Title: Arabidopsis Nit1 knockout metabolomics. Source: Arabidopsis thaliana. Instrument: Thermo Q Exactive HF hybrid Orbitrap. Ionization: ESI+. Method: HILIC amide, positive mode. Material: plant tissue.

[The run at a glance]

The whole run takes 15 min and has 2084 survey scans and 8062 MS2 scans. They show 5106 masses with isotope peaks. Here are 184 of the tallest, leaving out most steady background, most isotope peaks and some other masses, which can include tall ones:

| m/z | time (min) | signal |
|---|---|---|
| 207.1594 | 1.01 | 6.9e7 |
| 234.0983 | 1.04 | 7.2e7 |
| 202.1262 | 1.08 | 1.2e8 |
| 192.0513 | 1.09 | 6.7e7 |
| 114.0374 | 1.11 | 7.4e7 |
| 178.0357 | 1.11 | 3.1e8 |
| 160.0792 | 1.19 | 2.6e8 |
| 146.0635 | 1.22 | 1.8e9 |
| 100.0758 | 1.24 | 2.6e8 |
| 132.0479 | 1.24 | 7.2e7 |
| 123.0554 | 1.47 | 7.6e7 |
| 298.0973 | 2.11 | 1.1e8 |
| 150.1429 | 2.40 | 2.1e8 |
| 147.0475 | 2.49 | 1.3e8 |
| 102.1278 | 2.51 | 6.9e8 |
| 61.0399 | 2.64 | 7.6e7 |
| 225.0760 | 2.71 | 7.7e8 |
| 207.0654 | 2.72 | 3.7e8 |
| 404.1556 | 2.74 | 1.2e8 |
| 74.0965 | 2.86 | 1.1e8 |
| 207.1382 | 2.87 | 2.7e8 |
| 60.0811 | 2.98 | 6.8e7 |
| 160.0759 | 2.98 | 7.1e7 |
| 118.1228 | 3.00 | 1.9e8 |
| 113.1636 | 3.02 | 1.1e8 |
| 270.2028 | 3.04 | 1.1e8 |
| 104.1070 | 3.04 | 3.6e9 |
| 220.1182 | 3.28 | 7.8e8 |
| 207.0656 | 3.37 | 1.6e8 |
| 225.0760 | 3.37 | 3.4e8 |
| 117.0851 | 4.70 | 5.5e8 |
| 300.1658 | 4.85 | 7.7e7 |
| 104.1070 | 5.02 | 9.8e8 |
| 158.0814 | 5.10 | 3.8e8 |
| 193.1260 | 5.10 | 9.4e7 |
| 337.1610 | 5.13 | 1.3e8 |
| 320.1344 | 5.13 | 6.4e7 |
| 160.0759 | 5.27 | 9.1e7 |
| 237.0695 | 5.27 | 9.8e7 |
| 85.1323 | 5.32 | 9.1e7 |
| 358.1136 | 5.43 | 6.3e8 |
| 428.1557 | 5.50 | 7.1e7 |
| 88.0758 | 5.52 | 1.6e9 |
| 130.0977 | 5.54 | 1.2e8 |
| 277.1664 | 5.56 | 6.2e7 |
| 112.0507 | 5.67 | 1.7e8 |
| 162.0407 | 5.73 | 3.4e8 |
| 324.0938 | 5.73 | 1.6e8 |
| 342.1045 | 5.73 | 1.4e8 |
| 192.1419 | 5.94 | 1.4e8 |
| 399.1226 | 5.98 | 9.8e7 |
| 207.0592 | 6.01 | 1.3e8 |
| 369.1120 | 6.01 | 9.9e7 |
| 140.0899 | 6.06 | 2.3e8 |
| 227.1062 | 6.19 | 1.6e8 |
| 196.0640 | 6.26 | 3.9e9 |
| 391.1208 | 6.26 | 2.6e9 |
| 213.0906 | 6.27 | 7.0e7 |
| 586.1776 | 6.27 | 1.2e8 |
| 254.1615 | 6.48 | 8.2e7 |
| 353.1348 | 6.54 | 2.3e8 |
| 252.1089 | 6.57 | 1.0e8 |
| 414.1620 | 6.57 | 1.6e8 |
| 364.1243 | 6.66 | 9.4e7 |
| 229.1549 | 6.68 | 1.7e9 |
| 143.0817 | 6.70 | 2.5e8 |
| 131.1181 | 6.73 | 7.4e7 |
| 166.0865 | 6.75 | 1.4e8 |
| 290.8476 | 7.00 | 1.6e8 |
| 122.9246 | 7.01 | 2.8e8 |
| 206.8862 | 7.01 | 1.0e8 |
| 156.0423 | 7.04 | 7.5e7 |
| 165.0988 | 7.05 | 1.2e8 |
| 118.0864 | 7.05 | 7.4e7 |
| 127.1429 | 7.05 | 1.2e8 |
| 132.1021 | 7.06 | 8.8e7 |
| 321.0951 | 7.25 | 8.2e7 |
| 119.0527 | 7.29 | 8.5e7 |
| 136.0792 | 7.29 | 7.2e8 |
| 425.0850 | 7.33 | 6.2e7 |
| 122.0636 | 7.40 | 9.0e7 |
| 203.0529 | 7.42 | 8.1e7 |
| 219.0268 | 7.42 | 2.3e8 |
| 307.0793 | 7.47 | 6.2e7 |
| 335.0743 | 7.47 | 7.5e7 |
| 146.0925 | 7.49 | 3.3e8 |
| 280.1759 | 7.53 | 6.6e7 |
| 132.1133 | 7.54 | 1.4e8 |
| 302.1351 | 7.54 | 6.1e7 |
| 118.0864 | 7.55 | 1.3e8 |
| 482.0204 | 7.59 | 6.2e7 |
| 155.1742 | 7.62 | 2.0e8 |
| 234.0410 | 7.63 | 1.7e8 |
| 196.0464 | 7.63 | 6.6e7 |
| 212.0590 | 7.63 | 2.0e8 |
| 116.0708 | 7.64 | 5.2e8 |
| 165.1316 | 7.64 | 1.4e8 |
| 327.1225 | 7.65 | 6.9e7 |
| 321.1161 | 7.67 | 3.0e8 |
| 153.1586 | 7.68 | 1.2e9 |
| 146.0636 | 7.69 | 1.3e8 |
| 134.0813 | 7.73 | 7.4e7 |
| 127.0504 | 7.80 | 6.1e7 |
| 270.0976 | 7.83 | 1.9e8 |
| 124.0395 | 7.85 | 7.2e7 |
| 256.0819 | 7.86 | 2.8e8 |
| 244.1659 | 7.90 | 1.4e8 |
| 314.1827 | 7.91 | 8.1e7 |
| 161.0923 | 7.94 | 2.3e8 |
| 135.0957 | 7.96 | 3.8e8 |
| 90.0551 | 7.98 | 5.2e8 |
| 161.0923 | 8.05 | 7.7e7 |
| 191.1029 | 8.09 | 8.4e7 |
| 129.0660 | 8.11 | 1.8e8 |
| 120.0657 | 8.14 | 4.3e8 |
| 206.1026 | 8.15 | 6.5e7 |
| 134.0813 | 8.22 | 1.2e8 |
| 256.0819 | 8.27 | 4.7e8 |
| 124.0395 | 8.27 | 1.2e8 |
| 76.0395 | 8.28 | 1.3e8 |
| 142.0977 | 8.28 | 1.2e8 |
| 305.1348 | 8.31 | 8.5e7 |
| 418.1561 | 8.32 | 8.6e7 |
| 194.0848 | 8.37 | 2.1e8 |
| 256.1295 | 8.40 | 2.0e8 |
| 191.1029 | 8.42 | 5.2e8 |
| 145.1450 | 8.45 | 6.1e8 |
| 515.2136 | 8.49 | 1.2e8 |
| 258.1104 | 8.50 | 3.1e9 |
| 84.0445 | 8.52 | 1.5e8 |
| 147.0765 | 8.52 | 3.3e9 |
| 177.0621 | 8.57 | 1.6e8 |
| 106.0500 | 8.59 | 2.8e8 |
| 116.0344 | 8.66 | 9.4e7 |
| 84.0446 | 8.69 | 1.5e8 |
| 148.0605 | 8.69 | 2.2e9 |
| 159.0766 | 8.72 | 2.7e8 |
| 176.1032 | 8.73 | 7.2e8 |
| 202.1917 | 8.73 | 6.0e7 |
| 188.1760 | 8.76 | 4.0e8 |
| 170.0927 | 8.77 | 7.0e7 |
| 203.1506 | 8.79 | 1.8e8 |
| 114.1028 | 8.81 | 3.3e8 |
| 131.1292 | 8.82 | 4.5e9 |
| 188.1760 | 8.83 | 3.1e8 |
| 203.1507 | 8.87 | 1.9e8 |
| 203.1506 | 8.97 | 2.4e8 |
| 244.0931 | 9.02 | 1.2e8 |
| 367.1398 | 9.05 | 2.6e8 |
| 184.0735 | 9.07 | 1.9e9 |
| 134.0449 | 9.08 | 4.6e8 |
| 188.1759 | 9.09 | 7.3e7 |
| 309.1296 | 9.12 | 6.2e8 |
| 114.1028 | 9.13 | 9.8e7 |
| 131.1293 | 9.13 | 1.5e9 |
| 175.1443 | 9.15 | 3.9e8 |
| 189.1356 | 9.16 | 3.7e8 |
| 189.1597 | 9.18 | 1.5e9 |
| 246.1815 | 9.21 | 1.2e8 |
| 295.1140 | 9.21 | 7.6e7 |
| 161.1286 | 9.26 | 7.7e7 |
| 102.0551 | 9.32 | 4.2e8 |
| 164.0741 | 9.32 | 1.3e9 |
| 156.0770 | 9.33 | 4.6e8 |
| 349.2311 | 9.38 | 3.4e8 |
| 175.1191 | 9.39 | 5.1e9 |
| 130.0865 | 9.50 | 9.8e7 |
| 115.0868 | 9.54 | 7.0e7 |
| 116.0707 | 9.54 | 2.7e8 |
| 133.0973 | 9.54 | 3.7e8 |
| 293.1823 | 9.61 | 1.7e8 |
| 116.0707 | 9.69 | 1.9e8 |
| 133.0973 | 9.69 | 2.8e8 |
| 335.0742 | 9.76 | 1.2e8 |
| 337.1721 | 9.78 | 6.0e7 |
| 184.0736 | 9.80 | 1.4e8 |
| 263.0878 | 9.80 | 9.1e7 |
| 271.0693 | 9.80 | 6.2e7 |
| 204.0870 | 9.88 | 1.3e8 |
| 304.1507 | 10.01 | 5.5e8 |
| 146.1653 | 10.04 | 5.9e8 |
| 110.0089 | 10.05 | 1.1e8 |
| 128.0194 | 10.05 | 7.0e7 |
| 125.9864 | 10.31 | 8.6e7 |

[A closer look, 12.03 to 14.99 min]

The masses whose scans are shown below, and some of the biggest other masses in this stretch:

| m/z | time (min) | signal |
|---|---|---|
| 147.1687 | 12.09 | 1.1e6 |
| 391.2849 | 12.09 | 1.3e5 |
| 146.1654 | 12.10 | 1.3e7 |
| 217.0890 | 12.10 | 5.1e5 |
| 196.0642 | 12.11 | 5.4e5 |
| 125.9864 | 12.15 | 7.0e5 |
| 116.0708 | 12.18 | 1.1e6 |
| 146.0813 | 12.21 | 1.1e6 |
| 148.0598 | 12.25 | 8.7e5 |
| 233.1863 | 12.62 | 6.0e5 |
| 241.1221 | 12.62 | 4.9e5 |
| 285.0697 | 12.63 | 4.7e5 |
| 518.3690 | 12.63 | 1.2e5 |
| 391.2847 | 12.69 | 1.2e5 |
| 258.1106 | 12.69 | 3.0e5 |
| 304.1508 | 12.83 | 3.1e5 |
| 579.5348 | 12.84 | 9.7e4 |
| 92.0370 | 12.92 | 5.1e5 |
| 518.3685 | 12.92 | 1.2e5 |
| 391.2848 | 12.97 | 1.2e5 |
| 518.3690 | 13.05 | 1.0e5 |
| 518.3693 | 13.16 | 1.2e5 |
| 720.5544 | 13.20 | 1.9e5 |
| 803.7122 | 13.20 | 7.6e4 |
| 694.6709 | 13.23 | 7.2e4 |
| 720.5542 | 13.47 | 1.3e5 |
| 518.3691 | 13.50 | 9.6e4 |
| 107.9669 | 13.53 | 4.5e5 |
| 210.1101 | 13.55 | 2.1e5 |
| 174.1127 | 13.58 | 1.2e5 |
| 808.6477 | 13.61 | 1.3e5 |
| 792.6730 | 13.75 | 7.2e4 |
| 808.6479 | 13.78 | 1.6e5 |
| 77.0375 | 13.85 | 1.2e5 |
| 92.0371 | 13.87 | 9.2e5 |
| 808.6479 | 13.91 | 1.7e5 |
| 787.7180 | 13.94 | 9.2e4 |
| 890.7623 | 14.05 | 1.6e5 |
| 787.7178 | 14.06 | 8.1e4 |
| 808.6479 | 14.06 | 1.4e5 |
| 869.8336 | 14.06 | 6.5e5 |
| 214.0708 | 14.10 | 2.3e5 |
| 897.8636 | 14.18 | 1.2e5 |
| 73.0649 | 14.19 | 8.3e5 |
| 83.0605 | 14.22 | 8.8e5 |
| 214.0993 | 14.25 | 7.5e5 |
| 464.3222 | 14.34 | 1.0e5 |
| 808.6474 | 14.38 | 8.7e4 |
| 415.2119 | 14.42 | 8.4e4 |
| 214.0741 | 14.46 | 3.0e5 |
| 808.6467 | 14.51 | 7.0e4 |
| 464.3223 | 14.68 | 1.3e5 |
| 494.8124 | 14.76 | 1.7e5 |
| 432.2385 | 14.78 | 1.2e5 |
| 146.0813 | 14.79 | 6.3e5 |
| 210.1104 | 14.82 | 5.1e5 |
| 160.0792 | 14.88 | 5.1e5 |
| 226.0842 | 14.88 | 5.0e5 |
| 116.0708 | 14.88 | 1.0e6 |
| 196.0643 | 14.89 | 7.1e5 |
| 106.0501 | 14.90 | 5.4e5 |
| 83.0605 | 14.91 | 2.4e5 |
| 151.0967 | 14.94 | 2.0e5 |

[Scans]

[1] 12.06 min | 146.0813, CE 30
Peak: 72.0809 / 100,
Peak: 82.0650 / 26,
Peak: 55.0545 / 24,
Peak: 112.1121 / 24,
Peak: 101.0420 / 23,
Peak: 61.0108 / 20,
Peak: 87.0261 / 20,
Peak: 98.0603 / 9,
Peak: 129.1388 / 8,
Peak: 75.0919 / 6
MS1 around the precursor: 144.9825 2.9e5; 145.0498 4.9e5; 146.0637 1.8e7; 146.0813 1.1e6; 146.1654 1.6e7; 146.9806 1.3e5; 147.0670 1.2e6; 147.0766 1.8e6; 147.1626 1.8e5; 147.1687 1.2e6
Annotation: C6H12NO3+; most likely C6H11NO3 as [M+H]+. No structure assigned. This scan alone may not settle the call. The spectrum may be mixed.
Candidates for C6H11NO3 [M+H]+, with the chance of each:
  2-formamido-3-methylbutanoic acid, CC(C)C(NC=O)C(=O)O (0.06)
  3-amino-4-methyl-2-oxopentanoic acid, CC(C)C(N)C(=O)C(=O)O (0.04)
  N-Isobutyrylglycine, CC(C)C(=O)NCC(=O)O (0.04)
  something else (0.86)
Peak assignments:
  55.0545 C4H7+ (C2H5NO3 lost)
  72.0809 C4H10N+ (C2H2O3 lost)
  82.0650 C5H8N+ (CH2O2 + H2O lost)
  98.0603 C5H8NO+ (CH4O2 lost)

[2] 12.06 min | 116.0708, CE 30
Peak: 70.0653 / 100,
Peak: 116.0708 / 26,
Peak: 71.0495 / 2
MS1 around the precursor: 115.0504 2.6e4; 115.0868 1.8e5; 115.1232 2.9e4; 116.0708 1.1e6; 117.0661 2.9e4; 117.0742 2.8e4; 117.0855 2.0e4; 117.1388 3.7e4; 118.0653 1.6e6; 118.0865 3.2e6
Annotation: C5H10NO2+; most likely C5H9NO2 as [M+H]+. No structure assigned. This scan alone may not settle the call.
Candidates for C5H9NO2 [M+H]+, with the chance of each:
  Proline, O=C(O)C1CCCN1 (0.32)
  something else (0.68)
Peak assignments:
  70.0653 C4H8N+ (CH2O2 lost)
  116.0708 C5H10NO2+ (precursor)

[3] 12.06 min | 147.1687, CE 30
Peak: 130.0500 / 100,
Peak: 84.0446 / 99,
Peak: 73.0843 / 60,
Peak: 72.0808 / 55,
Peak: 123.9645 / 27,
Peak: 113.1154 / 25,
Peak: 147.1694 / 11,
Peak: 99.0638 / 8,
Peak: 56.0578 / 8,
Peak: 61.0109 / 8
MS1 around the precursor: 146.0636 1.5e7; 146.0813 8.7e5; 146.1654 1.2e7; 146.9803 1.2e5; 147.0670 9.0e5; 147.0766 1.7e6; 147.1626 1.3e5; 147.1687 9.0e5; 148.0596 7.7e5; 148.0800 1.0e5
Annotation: Ion formula C7H20N3+; adduct and structure open. The selected precursor is its M+1 isotope peak. The spectrum may be mixed.

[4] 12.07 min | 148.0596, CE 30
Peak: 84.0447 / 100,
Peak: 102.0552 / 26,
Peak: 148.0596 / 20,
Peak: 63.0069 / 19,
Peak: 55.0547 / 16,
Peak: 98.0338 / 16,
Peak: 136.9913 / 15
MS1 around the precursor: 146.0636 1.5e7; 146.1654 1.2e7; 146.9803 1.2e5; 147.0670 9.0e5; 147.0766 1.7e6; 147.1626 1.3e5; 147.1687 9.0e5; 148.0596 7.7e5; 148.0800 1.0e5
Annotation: By mass alone: 102.0552 C4H8NO2+, 84.0447 C4H6NO+. Often a marker: 84.0447 (glutamate or glutamine fragment); isomers are possible. Formula: undetermined. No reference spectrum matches.

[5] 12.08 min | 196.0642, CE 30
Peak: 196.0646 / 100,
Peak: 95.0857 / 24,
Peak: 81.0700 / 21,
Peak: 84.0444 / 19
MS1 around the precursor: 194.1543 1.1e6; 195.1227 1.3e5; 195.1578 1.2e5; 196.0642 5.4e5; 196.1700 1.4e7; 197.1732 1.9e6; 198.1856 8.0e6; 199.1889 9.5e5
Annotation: Tentative composition C6H14NO4S+. This scan alone may not settle the call. The spectrum may be mixed.
Peak assignments:
  81.0700 C6H9+
  84.0444 C4H6NO+
  196.0646 C6H14NO4S+ (precursor)

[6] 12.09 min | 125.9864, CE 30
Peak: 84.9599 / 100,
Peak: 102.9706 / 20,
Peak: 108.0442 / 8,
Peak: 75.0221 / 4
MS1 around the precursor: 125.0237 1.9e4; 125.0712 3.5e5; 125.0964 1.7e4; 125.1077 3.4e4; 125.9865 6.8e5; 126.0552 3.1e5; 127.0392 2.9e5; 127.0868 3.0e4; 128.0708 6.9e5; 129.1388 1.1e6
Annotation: Reads as calcium adduct ion (CaC3H4NO2+).

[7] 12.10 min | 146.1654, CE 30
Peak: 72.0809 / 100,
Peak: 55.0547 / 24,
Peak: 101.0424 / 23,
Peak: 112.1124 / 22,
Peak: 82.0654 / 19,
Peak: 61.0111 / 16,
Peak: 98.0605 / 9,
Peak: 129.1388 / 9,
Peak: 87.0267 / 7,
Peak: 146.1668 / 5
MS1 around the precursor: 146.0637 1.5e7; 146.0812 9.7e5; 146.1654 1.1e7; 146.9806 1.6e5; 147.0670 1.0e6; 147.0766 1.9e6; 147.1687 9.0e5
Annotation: Tentatively spermidine, NCCCCNCCCN (C7H19N3, [M+H]+). The spectrum may be mixed.
Candidates for C7H19N3 [M+H]+, with the chance of each:
  spermidine, NCCCCNCCCN (0.70)
  something else (0.30)
Peak assignments:
  55.0547 C4H7+
  72.0809 C4H10N+ (C3H10N2 lost)
  129.1388 C7H17N2+ (NH3 lost)
  146.1668 C7H20N3+ (precursor)

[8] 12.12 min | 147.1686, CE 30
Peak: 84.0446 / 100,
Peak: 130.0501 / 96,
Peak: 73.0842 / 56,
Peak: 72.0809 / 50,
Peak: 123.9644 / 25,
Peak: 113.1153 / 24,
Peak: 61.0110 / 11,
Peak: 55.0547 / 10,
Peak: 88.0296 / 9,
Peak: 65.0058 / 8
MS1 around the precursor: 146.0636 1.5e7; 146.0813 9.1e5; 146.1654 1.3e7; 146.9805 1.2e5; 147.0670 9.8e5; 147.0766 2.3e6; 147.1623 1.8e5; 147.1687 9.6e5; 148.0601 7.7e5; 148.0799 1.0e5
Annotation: Ion formula C7H20N3+; adduct and structure open. The selected precursor is its M+1 isotope peak. The spectrum may be mixed.

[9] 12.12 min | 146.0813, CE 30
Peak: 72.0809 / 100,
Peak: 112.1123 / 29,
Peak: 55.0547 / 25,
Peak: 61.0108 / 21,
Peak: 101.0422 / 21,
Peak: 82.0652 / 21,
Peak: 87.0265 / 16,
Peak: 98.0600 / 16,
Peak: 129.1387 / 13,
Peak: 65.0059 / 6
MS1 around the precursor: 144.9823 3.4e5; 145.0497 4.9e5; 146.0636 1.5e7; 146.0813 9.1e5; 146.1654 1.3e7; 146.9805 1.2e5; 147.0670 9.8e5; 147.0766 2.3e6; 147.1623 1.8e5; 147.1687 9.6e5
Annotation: C6H12NO3+; most likely C6H11NO3 as [M+H]+. No structure assigned. The spectrum may be mixed.
Peak assignments:
  55.0547 C4H7+ (C2H5NO3 lost)
  72.0809 C4H10N+ (C2H2O3 lost)
  82.0652 C5H8N+ (CH2O2 + H2O lost)
  98.0600 C5H8NO+ (CH4O2 lost)

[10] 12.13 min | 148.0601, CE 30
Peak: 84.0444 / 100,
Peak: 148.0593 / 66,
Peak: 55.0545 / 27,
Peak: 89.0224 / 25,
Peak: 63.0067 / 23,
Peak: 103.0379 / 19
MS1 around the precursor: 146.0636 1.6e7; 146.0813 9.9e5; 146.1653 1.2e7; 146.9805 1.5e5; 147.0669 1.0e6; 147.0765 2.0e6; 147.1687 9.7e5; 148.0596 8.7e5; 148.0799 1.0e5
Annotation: Tentative composition C5H10NO4+. This scan alone may not settle the call.
Candidates for C5H9NO4 [M+H]+, with the chance of each:
  glutamic acid, NC(CCC(=O)O)C(=O)O (0.22)
  something else (0.78)
Peak assignments:
  55.0545 C4H7+ (CH3NO4 lost)
  84.0444 C4H6NO+ (CH2O2 + H2O lost)
  148.0593 C5H10NO4+ (precursor)

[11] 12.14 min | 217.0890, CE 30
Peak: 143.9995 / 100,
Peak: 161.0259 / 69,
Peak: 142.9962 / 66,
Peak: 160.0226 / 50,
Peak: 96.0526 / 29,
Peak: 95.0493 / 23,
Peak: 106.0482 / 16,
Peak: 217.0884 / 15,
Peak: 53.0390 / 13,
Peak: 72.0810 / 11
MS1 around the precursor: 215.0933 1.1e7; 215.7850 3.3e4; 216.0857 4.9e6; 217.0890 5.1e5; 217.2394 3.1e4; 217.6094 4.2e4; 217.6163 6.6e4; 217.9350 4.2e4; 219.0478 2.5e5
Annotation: Reads as magnesium adduct ion (MgC4H16N3O4Na+).

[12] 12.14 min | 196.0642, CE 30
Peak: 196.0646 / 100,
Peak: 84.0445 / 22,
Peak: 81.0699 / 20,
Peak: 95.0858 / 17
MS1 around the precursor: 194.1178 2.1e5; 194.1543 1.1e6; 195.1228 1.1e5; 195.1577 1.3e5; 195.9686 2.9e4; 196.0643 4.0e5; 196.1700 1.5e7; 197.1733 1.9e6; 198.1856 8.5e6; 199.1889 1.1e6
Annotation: [M+H]+ of C6H13NO4S, probably MES, O=S(=O)(O)CCN1CCOCC1. This scan alone may not settle the call. The spectrum may be mixed.
Candidates for C6H13NO4S [M+H]+, with the chance of each:
  MES, O=S(=O)(O)CCN1CCOCC1 (0.88)
  something else (0.12)
Peak assignments:
  81.0699 C6H9+
  84.0445 C4H6NO+
  196.0646 C6H14NO4S+ (precursor)

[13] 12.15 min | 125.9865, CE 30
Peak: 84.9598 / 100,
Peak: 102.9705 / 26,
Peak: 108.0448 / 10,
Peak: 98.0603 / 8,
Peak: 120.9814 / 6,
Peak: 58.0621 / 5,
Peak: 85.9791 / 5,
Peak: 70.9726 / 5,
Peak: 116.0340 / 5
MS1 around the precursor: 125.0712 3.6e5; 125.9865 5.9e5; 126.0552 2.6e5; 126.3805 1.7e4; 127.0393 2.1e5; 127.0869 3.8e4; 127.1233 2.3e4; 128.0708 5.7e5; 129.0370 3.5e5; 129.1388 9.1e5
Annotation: Reads as calcium adduct ion (CaC3H4NO2+).

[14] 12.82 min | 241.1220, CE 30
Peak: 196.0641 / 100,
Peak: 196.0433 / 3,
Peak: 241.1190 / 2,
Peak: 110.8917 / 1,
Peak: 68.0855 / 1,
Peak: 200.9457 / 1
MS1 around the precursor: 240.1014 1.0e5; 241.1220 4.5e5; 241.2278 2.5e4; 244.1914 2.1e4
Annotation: Losses from the precursor: C2H7N to 196.0641. Tentative formulas, best first: C11H18ClN4+ 0.19. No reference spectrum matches.

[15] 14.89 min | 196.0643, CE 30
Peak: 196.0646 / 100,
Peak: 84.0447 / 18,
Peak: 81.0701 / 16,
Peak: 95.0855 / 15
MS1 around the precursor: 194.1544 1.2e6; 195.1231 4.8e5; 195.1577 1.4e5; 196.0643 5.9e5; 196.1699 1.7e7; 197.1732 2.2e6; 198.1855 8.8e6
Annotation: C6H14NO4S+; most likely C6H13NO4S as [M+H]+. No structure assigned. This scan alone may not settle the call. The spectrum may be mixed.
Candidates for C6H13NO4S [M+H]+, with the chance of each:
  MES, O=S(=O)(O)CCN1CCOCC1 (0.10)
  something else (0.90)
Peak assignments:
  81.0701 C6H9+
  84.0447 C4H6NO+
  196.0646 C6H14NO4S+ (precursor)

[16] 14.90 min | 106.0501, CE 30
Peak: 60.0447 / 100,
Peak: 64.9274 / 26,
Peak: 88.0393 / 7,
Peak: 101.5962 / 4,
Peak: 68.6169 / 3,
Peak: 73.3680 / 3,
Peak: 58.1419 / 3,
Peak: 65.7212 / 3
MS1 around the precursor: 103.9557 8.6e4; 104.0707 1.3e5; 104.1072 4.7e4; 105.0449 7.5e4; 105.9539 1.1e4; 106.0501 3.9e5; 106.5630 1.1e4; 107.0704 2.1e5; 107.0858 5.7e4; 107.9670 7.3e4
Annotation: Tentatively SERINE, NC(CO)C(=O)O (C3H7NO3, [M+H]+).
Candidates for C3H7NO3 [M+H]+, with the chance of each:
  SERINE, NC(CO)C(=O)O (0.62)
  something else (0.38)
Peak assignments:
  60.0447 C2H6NO+ (CH2O2 lost)
  88.0393 C3H6NO2+ (H2O lost)

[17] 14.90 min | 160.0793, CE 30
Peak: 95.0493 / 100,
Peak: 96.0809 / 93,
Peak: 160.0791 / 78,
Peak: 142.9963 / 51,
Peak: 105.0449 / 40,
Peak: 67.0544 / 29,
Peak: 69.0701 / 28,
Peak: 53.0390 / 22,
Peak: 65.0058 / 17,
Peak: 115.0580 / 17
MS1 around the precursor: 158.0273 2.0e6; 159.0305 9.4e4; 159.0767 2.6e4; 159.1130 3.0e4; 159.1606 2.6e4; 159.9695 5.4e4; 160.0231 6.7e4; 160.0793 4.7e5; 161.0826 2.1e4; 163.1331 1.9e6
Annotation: Tentatively 6-methylsulfinylhexanenitrile, C[S+]([O-])CCCCCC#N (C7H13NOS, [M+H]+).
Candidates for C7H13NOS [M+H]+, with the chance of each:
  6-methylsulfinylhexanenitrile, C[S+]([O-])CCCCCC#N (0.52)
  6-(methylthio)hexanenitrile oxide, CSCCCCCC#[N+][O-] (0.07)
  something else (0.41)
Peak assignments:
  53.0390 C4H5+
  65.0058 CH5OS+ (C6H9N lost)
  67.0544 C5H7+ (C2H7NOS lost)
  69.0701 C5H9+ (C2H5NOS lost)
  95.0493 C6H7O+
  96.0809 C6H10N+ (CH4OS lost)
  115.0580 C6H11S+ (CH3NO lost)
  160.0791 C7H14NOS+ (precursor)

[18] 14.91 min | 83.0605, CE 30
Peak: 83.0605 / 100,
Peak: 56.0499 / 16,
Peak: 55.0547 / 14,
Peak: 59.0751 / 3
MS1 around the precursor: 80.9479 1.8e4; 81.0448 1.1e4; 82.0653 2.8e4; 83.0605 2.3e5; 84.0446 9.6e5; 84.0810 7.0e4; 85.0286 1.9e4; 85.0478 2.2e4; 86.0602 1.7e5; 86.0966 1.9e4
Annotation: Tentative composition C4H7N2+.

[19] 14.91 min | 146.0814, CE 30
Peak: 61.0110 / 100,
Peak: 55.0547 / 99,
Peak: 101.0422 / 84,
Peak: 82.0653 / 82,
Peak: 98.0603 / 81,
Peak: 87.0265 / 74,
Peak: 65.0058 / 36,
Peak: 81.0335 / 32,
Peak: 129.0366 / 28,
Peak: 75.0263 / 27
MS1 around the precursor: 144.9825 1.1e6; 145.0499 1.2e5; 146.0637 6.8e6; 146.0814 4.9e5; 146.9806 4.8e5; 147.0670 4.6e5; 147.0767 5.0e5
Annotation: Ion formula C6H12NO3+; adduct and structure open. The spectrum may be mixed.

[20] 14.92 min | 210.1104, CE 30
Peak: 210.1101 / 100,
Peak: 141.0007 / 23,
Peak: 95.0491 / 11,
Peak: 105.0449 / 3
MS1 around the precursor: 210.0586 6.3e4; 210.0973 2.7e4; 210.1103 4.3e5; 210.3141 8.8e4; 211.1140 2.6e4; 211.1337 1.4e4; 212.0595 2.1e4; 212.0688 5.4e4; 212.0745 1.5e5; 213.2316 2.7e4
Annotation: Ion formula C9H17NNaO3+; adduct and structure open. Another ion of the same compound would help confirm this.

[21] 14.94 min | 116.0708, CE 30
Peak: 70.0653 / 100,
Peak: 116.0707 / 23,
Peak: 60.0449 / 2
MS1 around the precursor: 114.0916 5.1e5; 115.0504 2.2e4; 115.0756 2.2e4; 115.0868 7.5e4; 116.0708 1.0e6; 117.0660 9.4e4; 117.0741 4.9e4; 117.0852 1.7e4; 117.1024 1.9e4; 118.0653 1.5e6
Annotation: Proline, O=C(O)C1CCCN1; C5H9NO2, [M+H]+. No standard was run. Likely class: Carboxylic acids and derivatives.
Candidates for C5H9NO2 [M+H]+, with the chance of each:
  Proline, O=C(O)C1CCCN1 (0.92)
  something else (0.08)
Peak assignments:
  70.0653 C4H8N+ pyrrolinium (proline/pyrrolidine immonium)
  116.0707 C5H10NO2+ (precursor)

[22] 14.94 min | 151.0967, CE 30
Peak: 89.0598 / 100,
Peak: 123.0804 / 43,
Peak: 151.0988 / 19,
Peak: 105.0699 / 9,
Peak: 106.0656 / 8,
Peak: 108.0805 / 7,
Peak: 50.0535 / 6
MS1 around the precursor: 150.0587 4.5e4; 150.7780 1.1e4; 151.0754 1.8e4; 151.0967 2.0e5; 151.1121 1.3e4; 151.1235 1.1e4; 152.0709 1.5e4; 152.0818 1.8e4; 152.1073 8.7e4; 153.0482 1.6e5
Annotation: [M+H]+ of C6H14O4; a weak lead is Triethylene glycol, OCCOCCOCCO or something close to it.
Candidates for C6H14O4 [M+H]+, with the chance of each:
  Triethylene glycol, OCCOCCOCCO (0.47)
  something else (0.53)
Peak assignments:
  89.0598 C4H9O2+ (C2H6O2 lost)

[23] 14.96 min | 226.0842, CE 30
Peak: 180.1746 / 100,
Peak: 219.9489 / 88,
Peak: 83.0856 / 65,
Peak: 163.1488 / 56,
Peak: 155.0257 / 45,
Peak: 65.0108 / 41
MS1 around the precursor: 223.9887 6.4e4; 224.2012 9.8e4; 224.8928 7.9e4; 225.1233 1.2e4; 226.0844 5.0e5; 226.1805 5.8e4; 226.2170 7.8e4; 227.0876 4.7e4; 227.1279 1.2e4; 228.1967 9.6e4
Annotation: Ion formula C9H17KNO3+; adduct and structure open. Another ion of the same compound would help confirm this.

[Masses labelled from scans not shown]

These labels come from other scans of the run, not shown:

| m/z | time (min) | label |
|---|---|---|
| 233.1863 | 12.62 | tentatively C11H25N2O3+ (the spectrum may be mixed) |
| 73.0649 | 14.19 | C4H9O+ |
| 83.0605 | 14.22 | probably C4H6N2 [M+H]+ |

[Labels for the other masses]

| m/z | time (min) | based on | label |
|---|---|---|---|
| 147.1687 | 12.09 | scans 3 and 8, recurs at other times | perhaps an isotope peak of C7H20N3+ (perhaps background, or a peak's tail) |
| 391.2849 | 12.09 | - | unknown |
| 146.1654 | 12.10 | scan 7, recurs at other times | tentatively spermidine, C7H19N3 [M+H]+ (the spectrum may be mixed) (perhaps background, or a peak's tail) |
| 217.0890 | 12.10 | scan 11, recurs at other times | probably a magnesium adduct ion (perhaps background, or a peak's tail) |
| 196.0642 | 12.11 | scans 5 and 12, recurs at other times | likely MES, C6H13NO4S [M+H]+ (the spectrum may be mixed), usually a lab contaminant (perhaps background, or a peak's tail) |
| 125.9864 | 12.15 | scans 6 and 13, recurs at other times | probably a calcium adduct ion (perhaps background, or a peak's tail) |
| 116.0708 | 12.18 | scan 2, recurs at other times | probably C5H9NO2 [M+H]+ (perhaps background, or a peak's tail) |
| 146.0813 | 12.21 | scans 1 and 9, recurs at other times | probably C6H11NO3 [M+H]+ (the spectrum may be mixed) (perhaps background, or a peak's tail) |
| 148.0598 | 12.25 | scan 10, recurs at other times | tentatively C5H10NO4+ (perhaps background, or a peak's tail) |
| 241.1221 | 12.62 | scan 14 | unknown |
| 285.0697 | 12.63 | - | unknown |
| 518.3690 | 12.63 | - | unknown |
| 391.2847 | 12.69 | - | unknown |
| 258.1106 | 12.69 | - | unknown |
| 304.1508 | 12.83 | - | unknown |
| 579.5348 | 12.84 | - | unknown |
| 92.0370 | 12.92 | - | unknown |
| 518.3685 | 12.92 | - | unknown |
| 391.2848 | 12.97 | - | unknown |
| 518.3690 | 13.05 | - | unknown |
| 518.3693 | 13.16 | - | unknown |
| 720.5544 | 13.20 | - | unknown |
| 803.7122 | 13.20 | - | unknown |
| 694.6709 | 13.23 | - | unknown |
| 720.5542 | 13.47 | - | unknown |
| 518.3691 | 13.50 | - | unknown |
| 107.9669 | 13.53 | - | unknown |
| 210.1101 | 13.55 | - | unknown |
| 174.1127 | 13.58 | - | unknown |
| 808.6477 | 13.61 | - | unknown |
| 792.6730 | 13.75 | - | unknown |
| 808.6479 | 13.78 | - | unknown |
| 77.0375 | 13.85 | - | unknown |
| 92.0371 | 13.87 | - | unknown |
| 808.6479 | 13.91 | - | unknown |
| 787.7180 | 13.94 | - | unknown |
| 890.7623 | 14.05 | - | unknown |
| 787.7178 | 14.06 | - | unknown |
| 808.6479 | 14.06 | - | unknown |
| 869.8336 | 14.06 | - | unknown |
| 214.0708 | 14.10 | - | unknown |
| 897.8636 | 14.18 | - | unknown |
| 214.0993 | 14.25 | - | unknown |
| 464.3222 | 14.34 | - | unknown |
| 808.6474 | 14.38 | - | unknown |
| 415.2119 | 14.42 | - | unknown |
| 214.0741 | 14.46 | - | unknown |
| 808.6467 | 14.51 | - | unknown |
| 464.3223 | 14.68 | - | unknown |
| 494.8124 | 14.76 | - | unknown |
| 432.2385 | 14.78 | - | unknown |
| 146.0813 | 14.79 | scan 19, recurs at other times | probably C6H12NO3+ (the spectrum may be mixed) (perhaps background, or a peak's tail) |
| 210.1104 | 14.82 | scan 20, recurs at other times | probably C9H17NNaO3+ (perhaps background, or a peak's tail) |
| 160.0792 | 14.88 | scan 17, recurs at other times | tentatively 6-methylsulfinylhexanenitrile, C7H13NOS [M+H]+ (perhaps background, or a peak's tail) |
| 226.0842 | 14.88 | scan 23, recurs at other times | probably C9H17KNO3+ (perhaps background, or a peak's tail) |
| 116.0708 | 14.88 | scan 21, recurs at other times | Proline, C5H9NO2 [M+H]+ (perhaps background, or a peak's tail) |
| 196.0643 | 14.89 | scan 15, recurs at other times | probably C6H13NO4S [M+H]+ (the spectrum may be mixed) (perhaps background, or a peak's tail) |
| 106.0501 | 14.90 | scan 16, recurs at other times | tentatively SERINE, C3H7NO3 [M+H]+ (perhaps background, or a peak's tail) |
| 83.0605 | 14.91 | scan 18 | tentatively C4H7N2+ |
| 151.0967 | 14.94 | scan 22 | tentatively Triethylene glycol or an isomer, C6H14O4 [M+H]+, usually a lab contaminant |